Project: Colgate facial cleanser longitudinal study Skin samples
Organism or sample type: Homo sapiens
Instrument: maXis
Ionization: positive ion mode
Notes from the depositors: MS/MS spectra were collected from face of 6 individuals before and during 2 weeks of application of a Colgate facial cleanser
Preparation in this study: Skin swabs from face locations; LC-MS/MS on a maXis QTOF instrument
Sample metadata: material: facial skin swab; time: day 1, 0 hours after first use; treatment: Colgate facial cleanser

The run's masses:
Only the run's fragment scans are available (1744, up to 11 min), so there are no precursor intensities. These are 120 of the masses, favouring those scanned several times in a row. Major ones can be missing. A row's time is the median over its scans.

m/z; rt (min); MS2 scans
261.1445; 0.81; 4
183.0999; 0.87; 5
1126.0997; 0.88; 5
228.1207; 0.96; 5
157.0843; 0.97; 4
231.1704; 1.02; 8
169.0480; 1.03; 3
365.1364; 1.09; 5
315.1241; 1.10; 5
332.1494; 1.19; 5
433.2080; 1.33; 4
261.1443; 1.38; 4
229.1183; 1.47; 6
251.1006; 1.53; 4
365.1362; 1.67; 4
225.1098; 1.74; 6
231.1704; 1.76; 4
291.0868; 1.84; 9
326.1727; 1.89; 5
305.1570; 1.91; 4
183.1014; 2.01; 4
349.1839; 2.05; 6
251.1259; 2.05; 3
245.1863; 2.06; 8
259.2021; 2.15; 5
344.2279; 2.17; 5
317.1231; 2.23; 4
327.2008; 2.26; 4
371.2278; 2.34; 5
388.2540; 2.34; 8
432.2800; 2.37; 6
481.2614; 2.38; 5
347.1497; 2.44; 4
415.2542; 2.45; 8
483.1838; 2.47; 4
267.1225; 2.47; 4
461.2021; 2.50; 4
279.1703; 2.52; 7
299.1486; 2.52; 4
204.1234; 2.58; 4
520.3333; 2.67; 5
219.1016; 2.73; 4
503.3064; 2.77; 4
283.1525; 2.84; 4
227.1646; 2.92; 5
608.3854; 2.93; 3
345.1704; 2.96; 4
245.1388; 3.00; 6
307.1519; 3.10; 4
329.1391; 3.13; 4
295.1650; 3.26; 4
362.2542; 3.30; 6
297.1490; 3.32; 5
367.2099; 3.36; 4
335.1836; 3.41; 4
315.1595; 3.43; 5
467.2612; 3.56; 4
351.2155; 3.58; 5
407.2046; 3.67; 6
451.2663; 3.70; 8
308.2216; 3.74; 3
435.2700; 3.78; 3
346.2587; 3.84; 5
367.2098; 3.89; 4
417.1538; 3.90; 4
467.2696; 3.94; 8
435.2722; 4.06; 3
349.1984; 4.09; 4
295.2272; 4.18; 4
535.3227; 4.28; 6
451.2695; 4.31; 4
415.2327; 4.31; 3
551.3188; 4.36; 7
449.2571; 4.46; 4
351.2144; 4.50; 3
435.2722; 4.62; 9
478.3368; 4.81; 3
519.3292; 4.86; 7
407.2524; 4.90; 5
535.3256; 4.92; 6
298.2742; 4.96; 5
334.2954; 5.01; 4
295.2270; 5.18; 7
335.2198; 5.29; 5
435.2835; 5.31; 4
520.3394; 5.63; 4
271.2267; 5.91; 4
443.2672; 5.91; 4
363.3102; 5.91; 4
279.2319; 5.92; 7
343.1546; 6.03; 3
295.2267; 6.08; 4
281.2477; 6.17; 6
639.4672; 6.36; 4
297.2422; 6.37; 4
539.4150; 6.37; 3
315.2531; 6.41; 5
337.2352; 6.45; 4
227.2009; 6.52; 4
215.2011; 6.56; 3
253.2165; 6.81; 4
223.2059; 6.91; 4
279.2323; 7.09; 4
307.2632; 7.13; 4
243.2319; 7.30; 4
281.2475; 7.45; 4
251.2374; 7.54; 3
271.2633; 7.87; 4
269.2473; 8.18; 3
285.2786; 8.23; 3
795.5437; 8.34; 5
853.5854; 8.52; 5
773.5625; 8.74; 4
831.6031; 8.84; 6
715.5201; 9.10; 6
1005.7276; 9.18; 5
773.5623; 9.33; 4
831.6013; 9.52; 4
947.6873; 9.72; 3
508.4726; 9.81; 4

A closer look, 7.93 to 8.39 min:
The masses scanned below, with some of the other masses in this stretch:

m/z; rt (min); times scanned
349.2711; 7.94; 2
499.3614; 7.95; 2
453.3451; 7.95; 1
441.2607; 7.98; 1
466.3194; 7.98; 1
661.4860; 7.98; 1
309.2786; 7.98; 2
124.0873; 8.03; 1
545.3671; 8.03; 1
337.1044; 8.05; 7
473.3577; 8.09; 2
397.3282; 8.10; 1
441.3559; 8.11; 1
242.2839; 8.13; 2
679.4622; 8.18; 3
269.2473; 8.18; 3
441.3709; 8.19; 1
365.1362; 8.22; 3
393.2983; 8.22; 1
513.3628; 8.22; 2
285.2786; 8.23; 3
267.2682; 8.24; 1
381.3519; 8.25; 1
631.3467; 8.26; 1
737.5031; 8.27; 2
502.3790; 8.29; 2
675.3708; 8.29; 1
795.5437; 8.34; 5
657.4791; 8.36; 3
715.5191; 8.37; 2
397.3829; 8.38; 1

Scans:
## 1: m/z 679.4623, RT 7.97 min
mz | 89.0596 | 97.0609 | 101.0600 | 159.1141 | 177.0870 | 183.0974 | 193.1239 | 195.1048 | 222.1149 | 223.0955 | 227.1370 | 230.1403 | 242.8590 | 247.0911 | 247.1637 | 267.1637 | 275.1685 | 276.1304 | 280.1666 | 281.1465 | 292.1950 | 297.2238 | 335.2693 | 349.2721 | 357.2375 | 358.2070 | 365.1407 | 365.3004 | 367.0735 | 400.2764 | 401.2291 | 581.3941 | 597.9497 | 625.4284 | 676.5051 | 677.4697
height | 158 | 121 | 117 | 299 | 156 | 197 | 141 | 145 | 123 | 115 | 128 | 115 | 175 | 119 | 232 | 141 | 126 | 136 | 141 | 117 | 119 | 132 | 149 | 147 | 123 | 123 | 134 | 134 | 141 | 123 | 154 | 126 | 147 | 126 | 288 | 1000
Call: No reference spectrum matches. Formula: undetermined. By mass alone: 101.0600 C5H9O2+, 89.0596 C4H9O2+.

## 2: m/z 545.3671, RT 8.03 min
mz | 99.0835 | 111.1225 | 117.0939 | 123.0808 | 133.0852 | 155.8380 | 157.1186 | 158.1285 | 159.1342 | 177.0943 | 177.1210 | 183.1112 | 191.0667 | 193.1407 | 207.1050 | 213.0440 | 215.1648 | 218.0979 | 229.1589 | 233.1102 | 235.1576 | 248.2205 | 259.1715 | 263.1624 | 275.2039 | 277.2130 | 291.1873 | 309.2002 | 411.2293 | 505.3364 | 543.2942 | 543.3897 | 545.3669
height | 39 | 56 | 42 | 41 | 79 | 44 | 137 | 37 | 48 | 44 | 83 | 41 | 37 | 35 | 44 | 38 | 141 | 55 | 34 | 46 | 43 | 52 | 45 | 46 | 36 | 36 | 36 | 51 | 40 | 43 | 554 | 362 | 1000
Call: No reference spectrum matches. Formula: undetermined. By mass alone: 158.1285 C7H16N3O+, 123.0808 C8H11O+.

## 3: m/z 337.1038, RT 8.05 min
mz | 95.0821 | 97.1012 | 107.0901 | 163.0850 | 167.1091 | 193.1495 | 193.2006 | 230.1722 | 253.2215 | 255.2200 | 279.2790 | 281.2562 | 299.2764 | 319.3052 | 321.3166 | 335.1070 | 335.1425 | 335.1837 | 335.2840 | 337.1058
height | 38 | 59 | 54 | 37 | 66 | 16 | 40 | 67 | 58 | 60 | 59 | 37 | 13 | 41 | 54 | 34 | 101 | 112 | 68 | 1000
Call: Tentative composition C18H18NaO5+. A better scan would help confirm this.

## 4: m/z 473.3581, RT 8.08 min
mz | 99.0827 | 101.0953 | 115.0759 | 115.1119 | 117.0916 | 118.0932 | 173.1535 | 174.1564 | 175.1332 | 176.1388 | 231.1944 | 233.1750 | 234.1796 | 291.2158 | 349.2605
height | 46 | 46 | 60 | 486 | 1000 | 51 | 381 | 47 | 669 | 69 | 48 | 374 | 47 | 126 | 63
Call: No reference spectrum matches. Formula: undetermined. By mass alone: 117.0916 C6H13O2+, 115.1119 C7H15O+, 115.0759 C6H11O2+.

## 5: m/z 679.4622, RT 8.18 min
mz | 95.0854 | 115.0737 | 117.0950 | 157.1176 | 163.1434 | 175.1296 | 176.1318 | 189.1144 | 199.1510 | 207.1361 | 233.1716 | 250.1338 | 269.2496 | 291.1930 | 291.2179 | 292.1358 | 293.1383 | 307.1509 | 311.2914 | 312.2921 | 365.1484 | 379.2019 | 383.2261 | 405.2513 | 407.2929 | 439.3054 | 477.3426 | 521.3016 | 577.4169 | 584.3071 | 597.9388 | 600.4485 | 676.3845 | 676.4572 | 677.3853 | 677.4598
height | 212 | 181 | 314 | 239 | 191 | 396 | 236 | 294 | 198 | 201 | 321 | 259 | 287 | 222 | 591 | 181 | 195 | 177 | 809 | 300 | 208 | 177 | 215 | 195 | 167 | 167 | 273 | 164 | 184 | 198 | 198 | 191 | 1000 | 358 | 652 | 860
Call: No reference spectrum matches. Formula: undetermined. By mass alone: 95.0854 C7H11+.

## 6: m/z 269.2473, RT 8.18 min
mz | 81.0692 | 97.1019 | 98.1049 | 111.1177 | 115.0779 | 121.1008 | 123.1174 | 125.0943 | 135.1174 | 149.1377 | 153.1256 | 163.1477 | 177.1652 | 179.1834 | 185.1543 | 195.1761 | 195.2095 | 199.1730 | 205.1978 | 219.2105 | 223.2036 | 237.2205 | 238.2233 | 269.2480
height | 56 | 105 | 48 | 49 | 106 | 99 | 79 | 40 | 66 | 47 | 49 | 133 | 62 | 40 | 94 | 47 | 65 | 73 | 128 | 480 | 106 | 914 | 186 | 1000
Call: A weak lead: FA 16:1 methyl ester, C17H32O2, [M+H]+. A better scan would help confirm this.
Fragment ions: m/z 81.0692 C6H9+ (C11H24O2 lost) | m/z 97.1019 C7H13+ (C10H20O2 lost) | m/z 111.1177 C8H15+ (C9H18O2 lost) | m/z 121.1008 C9H13+ | m/z 123.1174 C9H15+ (C8H18O2 lost) | m/z 135.1174 C10H15+ | m/z 185.1543 C11H21O2+ (C6H12 lost) | m/z 219.2105 C16H27+ | m/z 237.2205 C16H29O+ (CH4O lost) | m/z 269.2480 precursor

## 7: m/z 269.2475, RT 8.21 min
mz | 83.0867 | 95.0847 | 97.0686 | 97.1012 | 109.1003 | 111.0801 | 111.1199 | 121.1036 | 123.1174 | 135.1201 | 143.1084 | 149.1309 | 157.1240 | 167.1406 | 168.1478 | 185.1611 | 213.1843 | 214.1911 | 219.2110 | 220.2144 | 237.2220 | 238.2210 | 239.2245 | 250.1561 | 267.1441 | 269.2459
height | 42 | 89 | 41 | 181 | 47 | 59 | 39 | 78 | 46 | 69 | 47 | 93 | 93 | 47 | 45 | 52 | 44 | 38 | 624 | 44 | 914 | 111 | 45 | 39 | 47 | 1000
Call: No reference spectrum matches. Ranked ion formulas (unconfirmed): C17H33O2+ 0.63. The first would be C17H32O2 as [M+H]+. Under C17H33O2+: assigned ions: 237.2220 C16H29O+, 219.2110 C16H27+, 213.1843 C13H25O2+, 123.1174 C9H15+, 111.0801 C7H11O+, 109.1003 C8H13+, 97.1012 C7H13+, 95.0847 C7H11+. Neutral losses: CH4O to 237.2220.

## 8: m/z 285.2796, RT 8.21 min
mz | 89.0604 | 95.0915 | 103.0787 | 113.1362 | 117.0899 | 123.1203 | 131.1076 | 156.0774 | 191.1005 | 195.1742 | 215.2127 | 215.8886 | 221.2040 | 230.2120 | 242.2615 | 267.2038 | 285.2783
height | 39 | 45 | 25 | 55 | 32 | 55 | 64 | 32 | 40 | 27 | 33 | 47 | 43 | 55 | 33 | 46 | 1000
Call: Tentatively ethyl hexadecanoate, CCCCCCCCCCCCCCCC(=O)OCC or a related isomer (C18H36O2, [M+H]+).

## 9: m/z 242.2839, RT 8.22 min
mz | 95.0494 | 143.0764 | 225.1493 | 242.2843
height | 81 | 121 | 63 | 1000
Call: The ion is C16H36N+.

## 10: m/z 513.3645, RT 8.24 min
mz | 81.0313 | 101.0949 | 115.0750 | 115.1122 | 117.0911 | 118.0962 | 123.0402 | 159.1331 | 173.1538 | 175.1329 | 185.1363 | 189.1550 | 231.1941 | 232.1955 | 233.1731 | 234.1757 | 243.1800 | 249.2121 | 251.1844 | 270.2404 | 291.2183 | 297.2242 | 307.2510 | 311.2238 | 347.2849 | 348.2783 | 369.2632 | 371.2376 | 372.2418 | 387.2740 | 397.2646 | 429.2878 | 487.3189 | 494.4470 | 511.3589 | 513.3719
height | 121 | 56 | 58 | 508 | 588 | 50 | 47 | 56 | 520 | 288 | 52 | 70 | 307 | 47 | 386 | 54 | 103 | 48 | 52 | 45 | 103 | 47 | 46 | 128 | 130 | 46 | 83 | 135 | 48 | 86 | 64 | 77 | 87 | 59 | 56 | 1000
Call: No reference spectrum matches. Formula: undetermined. By mass alone: 173.1538 C10H21O2+, 117.0911 C6H13O2+, 115.1122 C7H15O+.

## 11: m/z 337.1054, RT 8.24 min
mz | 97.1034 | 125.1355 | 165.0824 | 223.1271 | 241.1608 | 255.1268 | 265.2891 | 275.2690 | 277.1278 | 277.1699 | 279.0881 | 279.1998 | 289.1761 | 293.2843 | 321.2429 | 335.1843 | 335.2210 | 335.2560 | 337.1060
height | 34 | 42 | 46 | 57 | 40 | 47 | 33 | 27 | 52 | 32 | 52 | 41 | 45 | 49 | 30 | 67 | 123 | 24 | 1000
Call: Tentative composition C18H18NaO5+. A better scan would help confirm this.

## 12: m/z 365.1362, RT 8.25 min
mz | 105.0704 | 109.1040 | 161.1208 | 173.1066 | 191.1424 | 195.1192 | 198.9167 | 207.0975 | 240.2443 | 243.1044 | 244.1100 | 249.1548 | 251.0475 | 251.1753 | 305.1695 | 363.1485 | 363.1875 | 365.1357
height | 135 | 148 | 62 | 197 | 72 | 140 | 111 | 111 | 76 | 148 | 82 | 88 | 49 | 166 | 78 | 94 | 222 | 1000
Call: Tentative composition C20H22NaO5+. A better scan would help confirm this.

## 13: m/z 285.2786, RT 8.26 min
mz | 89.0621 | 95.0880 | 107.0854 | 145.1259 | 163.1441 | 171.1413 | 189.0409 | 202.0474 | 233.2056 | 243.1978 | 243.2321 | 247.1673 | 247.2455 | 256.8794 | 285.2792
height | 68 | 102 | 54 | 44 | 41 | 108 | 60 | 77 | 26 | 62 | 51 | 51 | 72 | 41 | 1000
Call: The ion is C18H37O2+. A better scan would help confirm this.

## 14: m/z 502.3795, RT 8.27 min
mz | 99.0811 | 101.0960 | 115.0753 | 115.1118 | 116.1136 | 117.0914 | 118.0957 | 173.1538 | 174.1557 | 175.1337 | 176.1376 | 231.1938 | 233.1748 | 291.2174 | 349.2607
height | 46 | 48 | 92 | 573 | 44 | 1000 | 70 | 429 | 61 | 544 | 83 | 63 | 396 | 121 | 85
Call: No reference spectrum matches. Formula: undetermined. By mass alone: 173.1538 C10H21O2+, 117.0914 C6H13O2+, 115.1118 C7H15O+, 115.0753 C6H11O2+.

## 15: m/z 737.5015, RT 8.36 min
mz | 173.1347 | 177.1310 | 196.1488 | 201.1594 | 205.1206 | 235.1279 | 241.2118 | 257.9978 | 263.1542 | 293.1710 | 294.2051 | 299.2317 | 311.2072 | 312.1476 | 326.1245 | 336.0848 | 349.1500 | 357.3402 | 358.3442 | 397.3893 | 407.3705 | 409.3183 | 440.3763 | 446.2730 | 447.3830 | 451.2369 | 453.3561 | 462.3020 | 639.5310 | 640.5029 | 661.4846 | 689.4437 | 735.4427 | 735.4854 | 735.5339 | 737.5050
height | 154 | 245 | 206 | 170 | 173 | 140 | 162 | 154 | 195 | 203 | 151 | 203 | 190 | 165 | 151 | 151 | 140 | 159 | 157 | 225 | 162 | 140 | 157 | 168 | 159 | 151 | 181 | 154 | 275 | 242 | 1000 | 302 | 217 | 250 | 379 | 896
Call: The ion is C36H74NaO13+. This ion alone may not settle the call.

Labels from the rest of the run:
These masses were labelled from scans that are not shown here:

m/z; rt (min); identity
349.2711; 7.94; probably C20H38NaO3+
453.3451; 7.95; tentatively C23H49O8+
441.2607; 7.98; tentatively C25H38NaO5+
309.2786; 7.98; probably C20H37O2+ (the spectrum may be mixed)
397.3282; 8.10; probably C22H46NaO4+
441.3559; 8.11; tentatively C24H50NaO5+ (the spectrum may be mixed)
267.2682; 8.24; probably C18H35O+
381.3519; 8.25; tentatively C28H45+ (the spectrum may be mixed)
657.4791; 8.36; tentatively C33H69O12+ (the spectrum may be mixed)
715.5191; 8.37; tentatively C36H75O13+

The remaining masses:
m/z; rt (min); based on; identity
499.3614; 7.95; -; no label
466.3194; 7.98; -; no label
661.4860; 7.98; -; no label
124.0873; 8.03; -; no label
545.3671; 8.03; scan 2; no label
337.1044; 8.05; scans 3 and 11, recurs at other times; tentatively C18H18NaO5+ (perhaps background, or a peak's tail)
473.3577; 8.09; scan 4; no label
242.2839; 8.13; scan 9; probably C16H36N+
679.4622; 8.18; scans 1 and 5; no label
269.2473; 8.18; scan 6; tentatively FA 16:1 methyl ester, C17H32O2 [M+H]+
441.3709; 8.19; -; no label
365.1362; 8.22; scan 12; tentatively C20H22NaO5+
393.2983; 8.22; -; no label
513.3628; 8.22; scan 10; no label
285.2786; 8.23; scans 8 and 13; tentatively ethyl hexadecanoate or an isomer, C18H36O2 [M+H]+
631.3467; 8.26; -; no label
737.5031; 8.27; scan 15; probably C36H74NaO13+
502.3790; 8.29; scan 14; no label
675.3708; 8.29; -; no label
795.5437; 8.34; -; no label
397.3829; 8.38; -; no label